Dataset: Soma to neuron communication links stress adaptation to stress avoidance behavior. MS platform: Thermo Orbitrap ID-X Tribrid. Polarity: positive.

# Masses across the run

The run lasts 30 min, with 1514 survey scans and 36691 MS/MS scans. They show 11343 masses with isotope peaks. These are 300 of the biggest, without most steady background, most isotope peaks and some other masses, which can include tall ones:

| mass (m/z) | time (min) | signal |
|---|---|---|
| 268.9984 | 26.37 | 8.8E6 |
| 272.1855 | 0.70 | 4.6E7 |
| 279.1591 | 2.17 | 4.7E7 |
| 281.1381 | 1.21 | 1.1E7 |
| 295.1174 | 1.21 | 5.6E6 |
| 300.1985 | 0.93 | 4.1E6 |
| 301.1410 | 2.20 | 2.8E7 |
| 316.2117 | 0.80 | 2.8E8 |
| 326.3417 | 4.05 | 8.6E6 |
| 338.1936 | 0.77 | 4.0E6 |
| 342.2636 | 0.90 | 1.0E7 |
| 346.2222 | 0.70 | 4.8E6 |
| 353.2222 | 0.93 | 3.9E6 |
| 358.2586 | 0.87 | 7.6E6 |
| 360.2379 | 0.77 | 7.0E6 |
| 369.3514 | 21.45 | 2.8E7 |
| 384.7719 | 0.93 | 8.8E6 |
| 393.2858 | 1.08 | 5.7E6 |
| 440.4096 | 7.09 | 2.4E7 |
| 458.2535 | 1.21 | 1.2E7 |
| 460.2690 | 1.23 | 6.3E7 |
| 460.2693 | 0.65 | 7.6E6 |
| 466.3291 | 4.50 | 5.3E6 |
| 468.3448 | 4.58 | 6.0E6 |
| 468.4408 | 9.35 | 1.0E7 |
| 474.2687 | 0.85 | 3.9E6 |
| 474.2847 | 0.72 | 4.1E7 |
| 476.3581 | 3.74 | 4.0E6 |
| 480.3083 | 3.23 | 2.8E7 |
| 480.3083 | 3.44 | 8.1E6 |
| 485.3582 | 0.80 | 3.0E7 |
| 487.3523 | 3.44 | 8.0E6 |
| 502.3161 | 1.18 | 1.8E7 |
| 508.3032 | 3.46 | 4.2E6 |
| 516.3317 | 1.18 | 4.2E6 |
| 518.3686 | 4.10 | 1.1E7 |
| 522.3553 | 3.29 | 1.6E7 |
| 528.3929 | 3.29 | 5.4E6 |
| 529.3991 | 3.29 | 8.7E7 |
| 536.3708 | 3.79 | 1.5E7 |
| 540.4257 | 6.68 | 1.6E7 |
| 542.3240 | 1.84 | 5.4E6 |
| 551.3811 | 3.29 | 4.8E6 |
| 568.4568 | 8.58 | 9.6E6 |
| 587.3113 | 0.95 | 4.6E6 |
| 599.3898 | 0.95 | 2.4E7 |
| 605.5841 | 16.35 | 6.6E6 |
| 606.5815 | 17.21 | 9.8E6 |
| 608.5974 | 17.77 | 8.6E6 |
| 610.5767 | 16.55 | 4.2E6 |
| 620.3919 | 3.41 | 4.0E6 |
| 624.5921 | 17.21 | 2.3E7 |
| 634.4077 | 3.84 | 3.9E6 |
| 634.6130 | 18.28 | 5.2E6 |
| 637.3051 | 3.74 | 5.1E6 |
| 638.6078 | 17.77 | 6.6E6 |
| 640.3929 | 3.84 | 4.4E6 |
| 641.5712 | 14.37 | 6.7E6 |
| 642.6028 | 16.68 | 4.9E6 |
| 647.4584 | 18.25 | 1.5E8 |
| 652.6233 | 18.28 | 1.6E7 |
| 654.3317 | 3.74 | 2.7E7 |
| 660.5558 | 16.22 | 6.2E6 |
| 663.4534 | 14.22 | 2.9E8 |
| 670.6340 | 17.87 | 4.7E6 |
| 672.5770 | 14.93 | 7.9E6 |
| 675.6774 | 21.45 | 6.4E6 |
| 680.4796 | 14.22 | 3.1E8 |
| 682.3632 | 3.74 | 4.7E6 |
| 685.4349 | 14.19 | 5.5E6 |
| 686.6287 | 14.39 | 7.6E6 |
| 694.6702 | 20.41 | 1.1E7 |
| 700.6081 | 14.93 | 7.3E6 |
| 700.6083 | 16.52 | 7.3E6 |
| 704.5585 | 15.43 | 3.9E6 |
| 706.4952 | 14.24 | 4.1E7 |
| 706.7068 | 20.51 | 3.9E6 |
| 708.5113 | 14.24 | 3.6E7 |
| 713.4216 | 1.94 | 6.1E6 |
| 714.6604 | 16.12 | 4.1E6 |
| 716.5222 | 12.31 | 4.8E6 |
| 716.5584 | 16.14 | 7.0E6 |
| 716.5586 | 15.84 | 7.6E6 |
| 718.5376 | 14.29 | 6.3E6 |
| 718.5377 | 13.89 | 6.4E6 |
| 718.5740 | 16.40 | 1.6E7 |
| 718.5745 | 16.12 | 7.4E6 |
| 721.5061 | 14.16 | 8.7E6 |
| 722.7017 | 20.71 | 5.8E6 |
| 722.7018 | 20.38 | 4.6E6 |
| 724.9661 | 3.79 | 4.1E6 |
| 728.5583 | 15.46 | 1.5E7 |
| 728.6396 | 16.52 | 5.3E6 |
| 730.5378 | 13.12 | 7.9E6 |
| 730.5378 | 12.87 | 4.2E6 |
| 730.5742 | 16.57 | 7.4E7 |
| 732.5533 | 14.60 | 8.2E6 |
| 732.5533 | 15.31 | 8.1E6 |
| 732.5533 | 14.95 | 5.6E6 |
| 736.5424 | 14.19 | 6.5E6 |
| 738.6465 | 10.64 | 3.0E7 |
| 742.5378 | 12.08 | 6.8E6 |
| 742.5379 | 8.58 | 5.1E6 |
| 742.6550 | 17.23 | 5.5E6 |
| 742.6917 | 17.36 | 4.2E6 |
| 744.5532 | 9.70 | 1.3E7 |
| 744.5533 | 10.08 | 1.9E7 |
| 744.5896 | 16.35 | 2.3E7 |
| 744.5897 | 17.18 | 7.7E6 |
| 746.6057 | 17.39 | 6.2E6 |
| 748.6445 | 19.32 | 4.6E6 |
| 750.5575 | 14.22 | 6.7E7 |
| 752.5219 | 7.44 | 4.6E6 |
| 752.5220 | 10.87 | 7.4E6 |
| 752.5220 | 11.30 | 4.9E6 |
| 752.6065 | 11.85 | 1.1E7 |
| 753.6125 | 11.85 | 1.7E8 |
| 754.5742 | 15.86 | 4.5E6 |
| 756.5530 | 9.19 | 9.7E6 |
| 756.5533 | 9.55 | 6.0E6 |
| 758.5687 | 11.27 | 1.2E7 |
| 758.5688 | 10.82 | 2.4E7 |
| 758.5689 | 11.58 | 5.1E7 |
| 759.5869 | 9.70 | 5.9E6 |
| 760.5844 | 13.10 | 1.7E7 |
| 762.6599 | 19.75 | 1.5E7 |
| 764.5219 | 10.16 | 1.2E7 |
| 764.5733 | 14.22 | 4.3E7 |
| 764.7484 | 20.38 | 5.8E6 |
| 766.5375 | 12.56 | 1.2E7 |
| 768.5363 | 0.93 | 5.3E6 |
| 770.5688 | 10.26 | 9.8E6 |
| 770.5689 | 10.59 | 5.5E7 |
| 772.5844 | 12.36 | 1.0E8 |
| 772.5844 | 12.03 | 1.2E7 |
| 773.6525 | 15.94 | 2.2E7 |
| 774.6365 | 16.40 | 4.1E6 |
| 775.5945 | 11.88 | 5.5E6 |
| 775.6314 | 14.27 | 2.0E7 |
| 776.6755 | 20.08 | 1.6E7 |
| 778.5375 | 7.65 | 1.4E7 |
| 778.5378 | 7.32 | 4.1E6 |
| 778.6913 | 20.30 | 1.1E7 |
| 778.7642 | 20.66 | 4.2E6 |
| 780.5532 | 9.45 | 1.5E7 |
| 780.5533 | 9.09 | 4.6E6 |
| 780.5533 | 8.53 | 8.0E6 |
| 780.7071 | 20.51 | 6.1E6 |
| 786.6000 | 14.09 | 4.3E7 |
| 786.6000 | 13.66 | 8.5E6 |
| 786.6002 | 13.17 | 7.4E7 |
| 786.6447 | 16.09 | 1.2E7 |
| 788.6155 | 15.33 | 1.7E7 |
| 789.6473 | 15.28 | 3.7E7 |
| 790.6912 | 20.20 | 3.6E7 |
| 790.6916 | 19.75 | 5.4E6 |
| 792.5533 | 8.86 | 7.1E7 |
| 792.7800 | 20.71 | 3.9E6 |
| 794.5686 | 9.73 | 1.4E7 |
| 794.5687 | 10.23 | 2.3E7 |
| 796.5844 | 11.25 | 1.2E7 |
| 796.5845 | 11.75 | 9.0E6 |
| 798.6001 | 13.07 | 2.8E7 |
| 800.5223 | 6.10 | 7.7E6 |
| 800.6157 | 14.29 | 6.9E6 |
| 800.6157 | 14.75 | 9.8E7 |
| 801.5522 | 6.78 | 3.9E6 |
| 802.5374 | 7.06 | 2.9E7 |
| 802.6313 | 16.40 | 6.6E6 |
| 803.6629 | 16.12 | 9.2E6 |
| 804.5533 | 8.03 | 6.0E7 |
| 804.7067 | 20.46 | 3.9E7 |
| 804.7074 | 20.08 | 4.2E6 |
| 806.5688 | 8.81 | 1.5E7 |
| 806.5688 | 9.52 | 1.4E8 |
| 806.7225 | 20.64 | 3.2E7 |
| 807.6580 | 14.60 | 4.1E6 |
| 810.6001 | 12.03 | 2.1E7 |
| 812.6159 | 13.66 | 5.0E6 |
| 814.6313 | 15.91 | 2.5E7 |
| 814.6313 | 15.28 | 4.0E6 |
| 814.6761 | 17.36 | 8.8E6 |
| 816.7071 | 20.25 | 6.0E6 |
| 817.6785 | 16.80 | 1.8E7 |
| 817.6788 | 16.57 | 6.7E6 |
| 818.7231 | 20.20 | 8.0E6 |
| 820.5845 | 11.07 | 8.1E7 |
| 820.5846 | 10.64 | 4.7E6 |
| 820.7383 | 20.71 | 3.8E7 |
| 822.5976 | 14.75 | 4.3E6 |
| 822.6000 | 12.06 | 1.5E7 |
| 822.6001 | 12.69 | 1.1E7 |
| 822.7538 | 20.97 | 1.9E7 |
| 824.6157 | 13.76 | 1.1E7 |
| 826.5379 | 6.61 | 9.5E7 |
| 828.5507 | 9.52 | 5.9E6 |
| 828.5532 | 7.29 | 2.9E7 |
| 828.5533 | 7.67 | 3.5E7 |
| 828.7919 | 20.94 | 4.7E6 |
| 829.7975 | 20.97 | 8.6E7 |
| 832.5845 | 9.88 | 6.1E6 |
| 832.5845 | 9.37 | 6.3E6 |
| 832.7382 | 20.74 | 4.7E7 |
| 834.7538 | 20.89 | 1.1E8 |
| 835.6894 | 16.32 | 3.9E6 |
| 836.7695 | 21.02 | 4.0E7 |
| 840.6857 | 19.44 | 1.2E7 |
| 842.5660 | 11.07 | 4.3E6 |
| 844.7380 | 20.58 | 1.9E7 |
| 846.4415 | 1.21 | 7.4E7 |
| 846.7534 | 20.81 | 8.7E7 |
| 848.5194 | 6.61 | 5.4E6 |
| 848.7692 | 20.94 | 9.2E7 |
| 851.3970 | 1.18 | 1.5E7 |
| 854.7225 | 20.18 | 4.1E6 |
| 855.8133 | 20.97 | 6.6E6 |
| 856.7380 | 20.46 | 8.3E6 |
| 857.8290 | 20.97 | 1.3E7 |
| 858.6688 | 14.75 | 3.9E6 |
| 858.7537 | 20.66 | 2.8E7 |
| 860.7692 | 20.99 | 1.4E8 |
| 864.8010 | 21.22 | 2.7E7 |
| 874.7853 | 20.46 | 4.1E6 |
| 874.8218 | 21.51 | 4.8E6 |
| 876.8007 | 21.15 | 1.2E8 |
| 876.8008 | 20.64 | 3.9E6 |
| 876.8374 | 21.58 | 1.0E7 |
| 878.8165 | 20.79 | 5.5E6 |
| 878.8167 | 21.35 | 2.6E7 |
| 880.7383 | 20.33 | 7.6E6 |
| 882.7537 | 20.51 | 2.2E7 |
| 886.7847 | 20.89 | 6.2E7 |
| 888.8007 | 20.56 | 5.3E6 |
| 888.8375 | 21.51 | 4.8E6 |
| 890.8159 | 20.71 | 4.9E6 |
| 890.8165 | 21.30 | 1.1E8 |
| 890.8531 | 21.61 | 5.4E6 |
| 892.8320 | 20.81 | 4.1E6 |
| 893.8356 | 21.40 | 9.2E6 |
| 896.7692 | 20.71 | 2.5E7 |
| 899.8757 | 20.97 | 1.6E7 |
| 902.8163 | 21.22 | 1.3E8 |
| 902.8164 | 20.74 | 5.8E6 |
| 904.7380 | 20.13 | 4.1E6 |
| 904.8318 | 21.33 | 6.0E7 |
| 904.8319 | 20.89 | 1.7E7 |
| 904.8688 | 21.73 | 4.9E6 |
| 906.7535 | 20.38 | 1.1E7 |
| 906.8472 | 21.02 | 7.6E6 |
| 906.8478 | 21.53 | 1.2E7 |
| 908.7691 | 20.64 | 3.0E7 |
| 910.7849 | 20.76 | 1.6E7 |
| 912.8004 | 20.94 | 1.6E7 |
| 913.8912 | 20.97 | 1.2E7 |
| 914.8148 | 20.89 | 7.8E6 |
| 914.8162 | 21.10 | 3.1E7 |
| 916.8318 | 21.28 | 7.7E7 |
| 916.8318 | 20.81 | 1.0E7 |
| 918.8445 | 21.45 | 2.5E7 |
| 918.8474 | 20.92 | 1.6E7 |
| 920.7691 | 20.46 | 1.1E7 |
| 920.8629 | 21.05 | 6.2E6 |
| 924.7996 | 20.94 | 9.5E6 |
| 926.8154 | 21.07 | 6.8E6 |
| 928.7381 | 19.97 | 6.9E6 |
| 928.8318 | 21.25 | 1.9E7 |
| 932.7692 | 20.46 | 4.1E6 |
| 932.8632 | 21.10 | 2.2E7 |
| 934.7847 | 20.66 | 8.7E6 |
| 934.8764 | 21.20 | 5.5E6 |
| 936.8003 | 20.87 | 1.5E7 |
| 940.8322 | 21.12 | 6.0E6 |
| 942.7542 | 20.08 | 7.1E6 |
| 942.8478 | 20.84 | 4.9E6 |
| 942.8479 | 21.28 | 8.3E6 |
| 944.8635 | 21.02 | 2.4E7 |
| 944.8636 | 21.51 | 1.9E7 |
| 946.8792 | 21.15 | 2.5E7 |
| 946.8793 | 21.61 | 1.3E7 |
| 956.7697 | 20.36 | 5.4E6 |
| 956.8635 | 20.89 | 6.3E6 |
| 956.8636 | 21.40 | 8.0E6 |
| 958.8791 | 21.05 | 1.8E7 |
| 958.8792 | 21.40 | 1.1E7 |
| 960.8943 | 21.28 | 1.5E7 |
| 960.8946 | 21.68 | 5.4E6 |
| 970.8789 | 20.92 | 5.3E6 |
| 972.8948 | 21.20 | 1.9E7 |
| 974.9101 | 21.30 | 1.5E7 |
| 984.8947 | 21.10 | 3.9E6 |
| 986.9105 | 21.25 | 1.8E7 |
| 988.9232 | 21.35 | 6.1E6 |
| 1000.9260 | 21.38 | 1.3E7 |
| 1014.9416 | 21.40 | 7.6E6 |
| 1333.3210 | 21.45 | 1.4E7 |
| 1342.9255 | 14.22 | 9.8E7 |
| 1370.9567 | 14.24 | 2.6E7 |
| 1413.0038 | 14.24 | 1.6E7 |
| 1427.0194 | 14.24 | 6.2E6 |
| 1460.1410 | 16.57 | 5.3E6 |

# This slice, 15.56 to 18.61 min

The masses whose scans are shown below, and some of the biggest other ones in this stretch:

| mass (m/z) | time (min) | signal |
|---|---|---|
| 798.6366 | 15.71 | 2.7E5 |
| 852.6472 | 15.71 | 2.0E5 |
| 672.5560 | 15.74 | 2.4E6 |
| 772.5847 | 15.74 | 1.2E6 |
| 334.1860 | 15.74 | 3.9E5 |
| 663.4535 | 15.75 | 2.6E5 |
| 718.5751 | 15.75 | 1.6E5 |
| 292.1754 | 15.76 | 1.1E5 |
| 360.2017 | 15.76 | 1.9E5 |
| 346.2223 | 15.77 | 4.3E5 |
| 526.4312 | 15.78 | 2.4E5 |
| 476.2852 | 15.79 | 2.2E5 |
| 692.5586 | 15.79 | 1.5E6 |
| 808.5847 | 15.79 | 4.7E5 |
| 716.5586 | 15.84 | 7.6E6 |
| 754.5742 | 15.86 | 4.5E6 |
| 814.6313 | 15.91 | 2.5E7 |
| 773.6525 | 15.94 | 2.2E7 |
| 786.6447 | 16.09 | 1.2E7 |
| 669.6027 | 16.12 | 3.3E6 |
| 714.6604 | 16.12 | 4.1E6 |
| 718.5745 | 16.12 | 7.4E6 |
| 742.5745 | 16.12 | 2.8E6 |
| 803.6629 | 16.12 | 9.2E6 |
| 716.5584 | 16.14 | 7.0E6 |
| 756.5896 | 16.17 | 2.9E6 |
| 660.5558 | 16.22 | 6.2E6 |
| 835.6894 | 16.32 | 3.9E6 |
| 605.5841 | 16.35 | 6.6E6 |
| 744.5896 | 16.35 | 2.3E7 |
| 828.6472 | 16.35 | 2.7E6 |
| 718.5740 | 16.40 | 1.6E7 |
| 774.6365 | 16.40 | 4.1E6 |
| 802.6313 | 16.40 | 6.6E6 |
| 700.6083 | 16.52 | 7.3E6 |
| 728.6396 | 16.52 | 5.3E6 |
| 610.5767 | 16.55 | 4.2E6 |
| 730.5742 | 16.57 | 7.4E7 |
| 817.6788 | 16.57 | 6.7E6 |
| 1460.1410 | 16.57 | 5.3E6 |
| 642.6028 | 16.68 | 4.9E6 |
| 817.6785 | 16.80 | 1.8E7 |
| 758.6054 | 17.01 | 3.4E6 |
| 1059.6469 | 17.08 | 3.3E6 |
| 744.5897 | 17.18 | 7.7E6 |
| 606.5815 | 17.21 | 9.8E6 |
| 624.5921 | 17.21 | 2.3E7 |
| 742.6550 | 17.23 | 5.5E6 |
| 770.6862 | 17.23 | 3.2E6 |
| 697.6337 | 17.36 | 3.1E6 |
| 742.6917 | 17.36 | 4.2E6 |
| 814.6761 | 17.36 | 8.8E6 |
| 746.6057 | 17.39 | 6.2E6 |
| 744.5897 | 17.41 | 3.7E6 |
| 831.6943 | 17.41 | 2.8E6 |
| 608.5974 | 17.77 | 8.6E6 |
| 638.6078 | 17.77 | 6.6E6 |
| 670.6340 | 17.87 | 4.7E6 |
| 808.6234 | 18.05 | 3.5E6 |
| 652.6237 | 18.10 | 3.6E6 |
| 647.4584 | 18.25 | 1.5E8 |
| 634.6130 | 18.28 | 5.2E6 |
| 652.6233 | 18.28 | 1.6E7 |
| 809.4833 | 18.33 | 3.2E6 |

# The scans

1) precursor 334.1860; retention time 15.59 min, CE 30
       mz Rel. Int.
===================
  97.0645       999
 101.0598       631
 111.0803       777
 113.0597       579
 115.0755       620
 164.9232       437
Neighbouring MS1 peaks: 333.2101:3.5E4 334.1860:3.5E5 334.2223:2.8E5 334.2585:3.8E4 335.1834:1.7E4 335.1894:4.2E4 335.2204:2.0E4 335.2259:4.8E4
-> The ion is C15H28NO7+. Estimated probability 0.97.
Peak formulas, by exact mass: 115.0755 C6H11O2+ | 113.0597 C6H9O2+ | 111.0803 C7H11O+ | 101.0598 C5H9O2+ | 97.0645 C6H9O+

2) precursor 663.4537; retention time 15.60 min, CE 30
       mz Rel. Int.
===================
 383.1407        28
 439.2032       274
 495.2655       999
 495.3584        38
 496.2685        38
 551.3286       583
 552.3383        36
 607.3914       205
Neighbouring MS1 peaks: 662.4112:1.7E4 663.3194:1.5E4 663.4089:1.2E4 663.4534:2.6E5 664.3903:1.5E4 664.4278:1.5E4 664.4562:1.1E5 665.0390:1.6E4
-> Neutral formula C42H63O4P ([M+H]+); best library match Tris(2,4-di-tert-butylphenyl)phosphate, SMILES c1cc(OP(=O)(Oc2ccc(C(C)(C)C)cc2C(C)(C)C)Oc2ccc(C(C)(C)C)cc2C(C)(C)C)c(C(C)(C)C)cc1C(C)(C)C. (Organic acids and derivatives > Organic phosphoric acids and derivatives).
Peak formulas, by exact mass: 607.3914 C38H56O4P+ loss of C4H8 | 551.3286 C34H48O4P+ loss of C8H16 | 495.2655 C30H40O4P+ loss of C12H24 | 439.2032 C26H32O4P+ | 383.1407 C22H24O4P+

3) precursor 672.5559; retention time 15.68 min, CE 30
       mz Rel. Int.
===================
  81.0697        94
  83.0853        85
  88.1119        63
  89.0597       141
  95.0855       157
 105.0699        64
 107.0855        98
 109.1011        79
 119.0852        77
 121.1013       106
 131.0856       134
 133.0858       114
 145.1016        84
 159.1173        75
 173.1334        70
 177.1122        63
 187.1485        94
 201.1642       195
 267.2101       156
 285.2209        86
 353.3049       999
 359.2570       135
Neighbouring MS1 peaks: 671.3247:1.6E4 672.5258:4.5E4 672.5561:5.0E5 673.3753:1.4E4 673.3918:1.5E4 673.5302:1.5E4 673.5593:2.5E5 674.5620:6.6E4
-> The ion is C42H74NO5+. Estimated probability 1.00. Class: Glycerolipids.
Peak formulas, by exact mass: 359.2570 C23H35O3+ | 353.3049 C22H41O3+ | 285.2209 C20H29O+ | 267.2101 C20H27+ | 201.1642 C15H21+ | 187.1485 C14H19+ | 159.1173 C12H15+ | 145.1016 C11H13+ | 131.0856 C10H11+ | 121.1013 C9H13+ | 119.0852 C9H11+ | 109.1011 C8H13+ | 107.0855 C8H11+ | 105.0699 C8H9+ | 95.0855 C7H11+ | 83.0853 C6H11+ | 81.0697 C6H9+

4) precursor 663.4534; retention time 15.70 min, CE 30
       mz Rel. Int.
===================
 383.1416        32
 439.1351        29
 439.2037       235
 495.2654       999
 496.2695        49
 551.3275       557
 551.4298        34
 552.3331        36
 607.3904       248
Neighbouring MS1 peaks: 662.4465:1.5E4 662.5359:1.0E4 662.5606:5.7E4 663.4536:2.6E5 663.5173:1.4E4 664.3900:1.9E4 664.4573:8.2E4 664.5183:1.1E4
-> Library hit: Tris(2,4-di-tert-butylphenyl)phosphate; C42H63O4P; [M+H]+; CC(C)(C)c1ccc(OP(=O)(Oc2ccc(C(C)(C)C)cc2C(C)(C)C)Oc2ccc(C(C)(C)C)cc2C(C)(C)C)c(C(C)(C)C)c1. (Organic phosphoric acids and derivatives).
Peak formulas, by exact mass: 607.3904 C38H56O4P+ loss of C4H8 | 551.3275 C34H48O4P+ loss of C8H16 | 495.2654 C30H40O4P+ loss of C12H24 | 439.2037 C26H32O4P+

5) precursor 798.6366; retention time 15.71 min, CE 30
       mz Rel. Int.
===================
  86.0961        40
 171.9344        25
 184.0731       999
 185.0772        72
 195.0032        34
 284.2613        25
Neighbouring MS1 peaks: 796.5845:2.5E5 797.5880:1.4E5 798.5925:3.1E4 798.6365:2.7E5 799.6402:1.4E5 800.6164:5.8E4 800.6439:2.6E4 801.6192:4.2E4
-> Level 3: PC O-38:3 | C46H88NO7P | [M+H]+. Sum composition; the individual chains are not resolved.
Peak formulas, by exact mass: 184.0731 C5H15NO4P+

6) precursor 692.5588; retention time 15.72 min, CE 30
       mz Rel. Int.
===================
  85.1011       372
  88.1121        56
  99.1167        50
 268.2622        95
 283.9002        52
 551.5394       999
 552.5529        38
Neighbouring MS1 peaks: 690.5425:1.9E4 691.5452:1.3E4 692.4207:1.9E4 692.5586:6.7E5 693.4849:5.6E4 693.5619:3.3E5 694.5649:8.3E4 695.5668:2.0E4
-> The ion is C38H79NO7P+. Estimated probability 0.96. Class: Glycerophospholipids.
Peak formulas, by exact mass: 551.5394 C36H71O3+ loss of C2H8NO4P | 268.2622 C17H34NO+ | 99.1167 C7H15+ | 88.1121 C5H14N+ | 85.1011 C6H13+

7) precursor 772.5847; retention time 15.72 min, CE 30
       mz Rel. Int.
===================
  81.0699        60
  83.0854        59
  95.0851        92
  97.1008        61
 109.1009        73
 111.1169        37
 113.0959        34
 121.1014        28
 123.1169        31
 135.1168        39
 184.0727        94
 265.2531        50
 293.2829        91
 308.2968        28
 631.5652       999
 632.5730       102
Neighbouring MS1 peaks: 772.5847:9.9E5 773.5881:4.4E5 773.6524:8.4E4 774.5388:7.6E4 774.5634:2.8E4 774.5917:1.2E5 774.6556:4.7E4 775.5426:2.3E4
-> The ion is C43H83NO8P+. Estimated probability 1.00. Class: Glycerophospholipids.
Peak formulas, by exact mass: 632.5730 C37H79NO4P+ loss of C6H4O4 | 631.5652 C41H75O4+ loss of C2H8NO4P | 293.2829 C20H37O+ | 265.2531 C18H33O+ | 184.0727 C5H15NO4P+ | 109.1009 C8H13+ | 97.1008 C7H13+ | 95.0851 C7H11+ | 83.0854 C6H11+ | 81.0699 C6H9+

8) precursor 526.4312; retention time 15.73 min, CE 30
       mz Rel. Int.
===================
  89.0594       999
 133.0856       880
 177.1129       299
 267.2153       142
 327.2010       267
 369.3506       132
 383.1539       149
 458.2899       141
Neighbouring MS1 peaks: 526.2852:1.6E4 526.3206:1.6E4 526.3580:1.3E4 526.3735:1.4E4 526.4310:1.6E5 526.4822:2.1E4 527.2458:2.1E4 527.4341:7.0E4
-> Ion C27H60NO8+, likely [M+NH4]+ of C27H56O8; structure open. Estimated probability 0.96. Class: Organooxygen compounds.
Peak formulas, by exact mass: 327.2010 C14H31O8+ loss of C13H29N
Ranked candidates for C27H56O8 [M+NH4]+: CCCCCCCCCCCCCOCCOCCOCCOCCOCCOCCOCCO, p=0.19 | CCCCCCCCCCCC(C)OCCOCCOCCOCCOCCOCCOCCO (in silico), p=0.10 | not listed, p=0.71

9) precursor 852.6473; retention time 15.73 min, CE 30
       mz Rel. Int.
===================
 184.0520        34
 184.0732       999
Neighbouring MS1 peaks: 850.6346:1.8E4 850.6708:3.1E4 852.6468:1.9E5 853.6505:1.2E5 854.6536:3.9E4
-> The ion is C49H91NO8P+. Estimated probability 0.90. Class: Glycerophospholipids.
Peak formulas, by exact mass: 184.0732 C5H15NO4P+

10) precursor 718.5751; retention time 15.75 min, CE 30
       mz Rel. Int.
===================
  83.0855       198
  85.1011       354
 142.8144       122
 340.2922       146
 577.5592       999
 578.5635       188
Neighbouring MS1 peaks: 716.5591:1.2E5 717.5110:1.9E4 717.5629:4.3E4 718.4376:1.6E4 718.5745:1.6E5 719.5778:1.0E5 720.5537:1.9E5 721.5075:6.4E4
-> Small ions: 85.1011 C6H13+, 83.0855 C6H11+. Formula: undetermined. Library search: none.

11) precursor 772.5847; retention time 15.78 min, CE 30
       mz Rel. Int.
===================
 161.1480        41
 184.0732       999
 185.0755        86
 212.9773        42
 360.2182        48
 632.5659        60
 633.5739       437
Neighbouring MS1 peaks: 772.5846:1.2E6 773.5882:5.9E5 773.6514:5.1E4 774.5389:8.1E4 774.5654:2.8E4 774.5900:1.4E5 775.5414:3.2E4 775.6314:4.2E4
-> The ion is C43H83NO8P+. Estimated probability 0.99. Class: Glycerophospholipids.
Peak formulas, by exact mass: 184.0732 C5H15NO4P+

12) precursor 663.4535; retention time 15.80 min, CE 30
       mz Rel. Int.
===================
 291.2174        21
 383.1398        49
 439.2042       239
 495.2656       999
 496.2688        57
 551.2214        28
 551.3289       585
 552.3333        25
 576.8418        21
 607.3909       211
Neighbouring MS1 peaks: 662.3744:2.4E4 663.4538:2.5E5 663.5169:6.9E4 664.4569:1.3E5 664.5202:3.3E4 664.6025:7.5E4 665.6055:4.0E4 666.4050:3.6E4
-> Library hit: Tris(2,4-di-tert-butylphenyl)phosphate; C42H63O4P; [M+H]+; CC(C)(C)c1ccc(OP(=O)(Oc2ccc(C(C)(C)C)cc2C(C)(C)C)Oc2ccc(C(C)(C)C)cc2C(C)(C)C)c(C(C)(C)C)c1. Belongs to Organic phosphoric acids and derivatives.
Peak formulas, by exact mass: 607.3909 C38H56O4P+ loss of C4H8 | 551.3289 C34H48O4P+ loss of C8H16 | 495.2656 C30H40O4P+ loss of C12H24 | 383.1398 C22H24O4P+

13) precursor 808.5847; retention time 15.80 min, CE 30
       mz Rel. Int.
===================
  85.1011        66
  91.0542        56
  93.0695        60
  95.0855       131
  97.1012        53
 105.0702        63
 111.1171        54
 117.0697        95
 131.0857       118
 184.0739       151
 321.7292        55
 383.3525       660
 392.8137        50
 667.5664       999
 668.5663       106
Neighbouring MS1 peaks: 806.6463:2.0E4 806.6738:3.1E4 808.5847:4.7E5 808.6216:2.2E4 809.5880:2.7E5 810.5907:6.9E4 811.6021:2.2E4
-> The ion is C46H83NO8P+. Estimated probability 1.00. Class: Glycerophospholipids.
Peak formulas, by exact mass: 667.5664 C44H75O4+ loss of C2H8NO4P | 184.0739 C5H15NO4P+ | 131.0857 C10H11+ | 117.0697 C9H9+ | 111.1171 C8H15+ | 105.0702 C8H9+ | 97.1012 C7H13+ | 95.0855 C7H11+ | 93.0695 C7H9+ | 91.0542 C7H7+ | 85.1011 C6H13+

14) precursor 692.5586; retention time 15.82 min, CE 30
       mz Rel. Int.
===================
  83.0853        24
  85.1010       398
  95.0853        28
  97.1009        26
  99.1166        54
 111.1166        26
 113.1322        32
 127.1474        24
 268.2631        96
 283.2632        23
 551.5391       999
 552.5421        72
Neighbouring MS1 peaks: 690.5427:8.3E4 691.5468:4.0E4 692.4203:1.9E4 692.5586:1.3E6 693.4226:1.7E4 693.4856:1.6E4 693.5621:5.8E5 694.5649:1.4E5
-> The ion is C38H79NO7P+. Estimated probability 0.96. Class: Glycerophospholipids.
Peak formulas, by exact mass: 551.5391 C36H71O3+ loss of C2H8NO4P | 268.2631 C17H34NO+ | 99.1166 C7H15+ | 85.1010 C6H13+

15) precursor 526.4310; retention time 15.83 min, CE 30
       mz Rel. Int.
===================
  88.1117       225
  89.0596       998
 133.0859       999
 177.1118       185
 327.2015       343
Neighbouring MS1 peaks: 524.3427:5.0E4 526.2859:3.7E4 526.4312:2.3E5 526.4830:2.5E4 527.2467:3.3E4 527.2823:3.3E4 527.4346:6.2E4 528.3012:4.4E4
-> The ion is C27H60NO8+. Estimated probability 0.94. Class: Organooxygen compounds.
Peak formulas, by exact mass: 327.2015 C14H31O8+ loss of C13H29N

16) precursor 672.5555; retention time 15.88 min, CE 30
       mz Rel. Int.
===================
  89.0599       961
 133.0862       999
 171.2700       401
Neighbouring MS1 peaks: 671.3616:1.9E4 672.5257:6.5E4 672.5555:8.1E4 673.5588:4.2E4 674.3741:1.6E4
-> Tentative composition C42H74NO5+.

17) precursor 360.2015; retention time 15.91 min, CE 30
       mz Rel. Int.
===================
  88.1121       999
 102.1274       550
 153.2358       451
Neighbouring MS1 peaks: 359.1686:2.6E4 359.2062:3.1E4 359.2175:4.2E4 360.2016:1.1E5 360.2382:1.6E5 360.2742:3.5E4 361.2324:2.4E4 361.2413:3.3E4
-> The ion is C17H30NO7+. Another ion of the same compound would help confirm this. Estimated probability 0.91. The spectrum may be mixed.
Peak formulas, by exact mass: 102.1274 C6H16N+ | 88.1121 C5H14N+

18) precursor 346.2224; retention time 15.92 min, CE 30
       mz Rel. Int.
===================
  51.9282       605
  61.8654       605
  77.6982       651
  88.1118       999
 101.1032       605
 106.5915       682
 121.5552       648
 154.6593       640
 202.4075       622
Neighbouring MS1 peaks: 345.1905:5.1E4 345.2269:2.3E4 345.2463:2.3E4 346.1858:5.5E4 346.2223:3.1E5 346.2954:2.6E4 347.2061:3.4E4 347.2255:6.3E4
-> Tentative composition C17H32NO6+. This scan alone may not settle the call. Some main peaks are unassigned, so the spectrum may be mixed.

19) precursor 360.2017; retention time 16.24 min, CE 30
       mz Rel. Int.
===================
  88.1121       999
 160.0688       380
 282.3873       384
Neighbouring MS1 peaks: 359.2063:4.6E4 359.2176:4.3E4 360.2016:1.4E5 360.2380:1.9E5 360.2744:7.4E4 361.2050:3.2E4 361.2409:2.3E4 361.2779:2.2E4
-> Tentative composition C17H30NO7+. Another ion of the same compound would help confirm this. Estimated probability 0.67. The spectrum may be mixed.
Peak formulas, by exact mass: 88.1121 C5H14N+

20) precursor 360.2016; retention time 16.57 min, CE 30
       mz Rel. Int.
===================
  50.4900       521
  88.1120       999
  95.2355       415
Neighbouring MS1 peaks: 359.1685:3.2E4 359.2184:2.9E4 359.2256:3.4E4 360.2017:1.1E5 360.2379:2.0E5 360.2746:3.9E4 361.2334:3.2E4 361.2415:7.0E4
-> Tentative composition C17H30NO7+. Another ion of the same compound would help confirm this. Estimated probability 0.87. The spectrum may be mixed.
Peak formulas, by exact mass: 88.1120 C5H14N+

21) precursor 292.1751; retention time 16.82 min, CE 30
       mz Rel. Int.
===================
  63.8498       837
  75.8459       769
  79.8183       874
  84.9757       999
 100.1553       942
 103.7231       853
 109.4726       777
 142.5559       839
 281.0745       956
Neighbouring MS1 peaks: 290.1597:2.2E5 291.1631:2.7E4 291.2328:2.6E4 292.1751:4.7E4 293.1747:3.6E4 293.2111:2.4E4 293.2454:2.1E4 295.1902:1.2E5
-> Tentative composition C13H26NO6+. Another ion of the same compound would help confirm this. Some main peaks are unassigned, so the spectrum may be mixed.

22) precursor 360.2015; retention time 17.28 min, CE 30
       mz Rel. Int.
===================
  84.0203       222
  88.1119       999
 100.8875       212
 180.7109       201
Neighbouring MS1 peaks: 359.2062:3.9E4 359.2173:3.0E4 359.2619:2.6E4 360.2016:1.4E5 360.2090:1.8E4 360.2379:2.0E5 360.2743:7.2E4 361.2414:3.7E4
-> Tentative composition C17H30NO7+. Another ion of the same compound would help confirm this. Estimated probability 0.79. The spectrum may be mixed.
Peak formulas, by exact mass: 88.1119 C5H14N+

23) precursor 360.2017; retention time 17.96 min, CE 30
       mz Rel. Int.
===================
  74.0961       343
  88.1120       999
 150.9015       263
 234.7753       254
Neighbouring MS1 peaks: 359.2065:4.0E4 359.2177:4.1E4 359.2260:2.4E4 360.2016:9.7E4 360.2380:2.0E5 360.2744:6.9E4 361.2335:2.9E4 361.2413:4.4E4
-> Tentative composition C17H30NO7+. Another ion of the same compound would help confirm this. Estimated probability 0.80. The spectrum may be mixed.
Peak formulas, by exact mass: 88.1120 C5H14N+ | 74.0961 C4H12N+

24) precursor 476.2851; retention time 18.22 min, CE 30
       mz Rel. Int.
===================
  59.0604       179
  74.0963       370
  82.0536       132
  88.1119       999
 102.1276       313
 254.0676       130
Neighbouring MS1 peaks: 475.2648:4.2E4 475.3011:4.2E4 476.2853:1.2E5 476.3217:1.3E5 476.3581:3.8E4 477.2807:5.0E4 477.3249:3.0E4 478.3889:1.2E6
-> Small ions: 102.1276 C6H16N+, 88.1119 C5H14N+, 74.0963 C4H12N+, 59.0604 C2H7N2+. Formula: undetermined. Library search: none. The spectrum may be mixed.

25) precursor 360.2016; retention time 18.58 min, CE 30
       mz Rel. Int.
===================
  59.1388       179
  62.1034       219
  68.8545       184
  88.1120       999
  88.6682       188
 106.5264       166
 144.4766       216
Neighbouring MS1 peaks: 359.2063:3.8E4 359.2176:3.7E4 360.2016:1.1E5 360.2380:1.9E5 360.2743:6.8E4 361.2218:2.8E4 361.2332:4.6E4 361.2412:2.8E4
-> Tentative composition C17H30NO7+. Another ion of the same compound would help confirm this. Some main peaks are unassigned, so the spectrum may be mixed. The spectrum may be mixed.

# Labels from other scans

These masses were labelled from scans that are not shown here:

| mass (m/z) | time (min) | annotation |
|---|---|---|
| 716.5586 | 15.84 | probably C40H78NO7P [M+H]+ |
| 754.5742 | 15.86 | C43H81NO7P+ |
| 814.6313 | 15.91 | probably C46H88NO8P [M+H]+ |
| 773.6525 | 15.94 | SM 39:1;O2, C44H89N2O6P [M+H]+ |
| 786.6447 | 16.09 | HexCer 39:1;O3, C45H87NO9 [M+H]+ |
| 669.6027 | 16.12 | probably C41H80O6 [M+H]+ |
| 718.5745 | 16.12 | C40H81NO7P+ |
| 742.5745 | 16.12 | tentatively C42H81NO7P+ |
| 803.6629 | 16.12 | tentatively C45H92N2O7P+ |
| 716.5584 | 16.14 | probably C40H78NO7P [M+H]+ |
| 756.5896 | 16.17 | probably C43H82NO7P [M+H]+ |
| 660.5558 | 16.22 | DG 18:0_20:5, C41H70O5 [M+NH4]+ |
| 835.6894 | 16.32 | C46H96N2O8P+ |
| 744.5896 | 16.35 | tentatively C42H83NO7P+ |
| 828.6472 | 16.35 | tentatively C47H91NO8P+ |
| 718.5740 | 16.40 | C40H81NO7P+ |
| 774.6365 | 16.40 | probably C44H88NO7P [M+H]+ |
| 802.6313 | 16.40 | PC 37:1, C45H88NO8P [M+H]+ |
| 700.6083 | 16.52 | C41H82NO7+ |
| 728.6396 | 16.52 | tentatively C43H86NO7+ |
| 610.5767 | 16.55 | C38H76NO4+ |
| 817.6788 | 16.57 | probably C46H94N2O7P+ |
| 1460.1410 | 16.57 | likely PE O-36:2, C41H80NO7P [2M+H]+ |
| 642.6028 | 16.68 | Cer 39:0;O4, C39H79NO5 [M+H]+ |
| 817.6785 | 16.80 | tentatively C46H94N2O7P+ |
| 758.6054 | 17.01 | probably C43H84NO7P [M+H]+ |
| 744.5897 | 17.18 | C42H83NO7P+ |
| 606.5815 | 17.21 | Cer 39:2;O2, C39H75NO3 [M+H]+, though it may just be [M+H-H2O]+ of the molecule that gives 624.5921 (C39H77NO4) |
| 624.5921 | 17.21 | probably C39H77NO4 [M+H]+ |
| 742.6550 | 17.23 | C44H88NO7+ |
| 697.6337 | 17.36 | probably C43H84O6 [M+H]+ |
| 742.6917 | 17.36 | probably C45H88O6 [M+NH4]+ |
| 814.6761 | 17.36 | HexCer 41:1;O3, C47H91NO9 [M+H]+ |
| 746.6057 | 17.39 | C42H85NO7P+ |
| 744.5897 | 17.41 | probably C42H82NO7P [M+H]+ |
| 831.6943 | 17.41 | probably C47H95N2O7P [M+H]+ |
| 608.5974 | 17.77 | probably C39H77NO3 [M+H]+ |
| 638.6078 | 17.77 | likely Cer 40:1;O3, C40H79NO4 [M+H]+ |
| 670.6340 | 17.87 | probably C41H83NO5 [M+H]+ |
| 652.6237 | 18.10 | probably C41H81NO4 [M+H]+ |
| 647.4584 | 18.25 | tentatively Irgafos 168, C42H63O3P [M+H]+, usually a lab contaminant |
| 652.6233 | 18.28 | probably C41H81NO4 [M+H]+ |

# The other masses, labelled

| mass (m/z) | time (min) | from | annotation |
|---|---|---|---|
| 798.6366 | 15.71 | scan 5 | PC O-38:3, C46H88NO7P [M+H]+ |
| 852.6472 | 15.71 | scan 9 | C49H91NO8P+ |
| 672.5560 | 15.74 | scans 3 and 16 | C42H74NO5+ |
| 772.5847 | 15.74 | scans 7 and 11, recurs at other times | C43H83NO8P+ (perhaps background, or a peak's tail) |
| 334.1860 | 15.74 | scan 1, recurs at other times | C15H28NO7+ (perhaps background, or a peak's tail) |
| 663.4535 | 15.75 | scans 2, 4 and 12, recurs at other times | putatively Tris(2,4-di-tert-butylphenyl)phosphate, C42H63O4P [M+H]+, usually a lab contaminant (perhaps background, or a peak's tail) |
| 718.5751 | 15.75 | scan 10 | unknown |
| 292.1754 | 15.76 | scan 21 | tentatively C13H26NO6+ (the spectrum may be mixed) |
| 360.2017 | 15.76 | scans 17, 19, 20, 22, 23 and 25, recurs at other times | probably C17H30NO7+ (the spectrum may be mixed) (perhaps background, or a peak's tail) |
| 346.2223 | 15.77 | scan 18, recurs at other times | tentatively C17H32NO6+ (the spectrum may be mixed) (perhaps background, or a peak's tail) |
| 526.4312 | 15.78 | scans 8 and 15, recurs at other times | probably C27H56O8 [M+NH4]+ (perhaps background, or a peak's tail) |
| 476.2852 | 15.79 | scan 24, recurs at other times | unknown (perhaps background, or a peak's tail) |
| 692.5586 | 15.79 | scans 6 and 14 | C38H79NO7P+ |
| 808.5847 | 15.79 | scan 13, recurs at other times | C46H83NO8P+ (perhaps background, or a peak's tail) |
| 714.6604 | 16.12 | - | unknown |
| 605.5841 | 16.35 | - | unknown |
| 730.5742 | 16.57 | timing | probably [M+H]+ of the molecule that gives 1460.1410 (likely PE O-36:2) |
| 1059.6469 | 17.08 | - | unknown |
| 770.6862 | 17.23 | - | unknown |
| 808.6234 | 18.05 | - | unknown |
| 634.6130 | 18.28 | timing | probably [M+H-H2O]+ of the molecule that gives 652.6233 (C41H81NO4) |
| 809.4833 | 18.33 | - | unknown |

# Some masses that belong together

- At 16.57 min, 2 masses probably come from one molecule, likely PE O-36:2 (C41H80NO7P): 1460.1410 [2M+H]+ and 730.5742 [M+H]+.
- At 18.28 min, 2 masses probably come from one molecule, C41H81NO4: 652.6233 [M+H]+ and 634.6130 [M+H-H2O]+.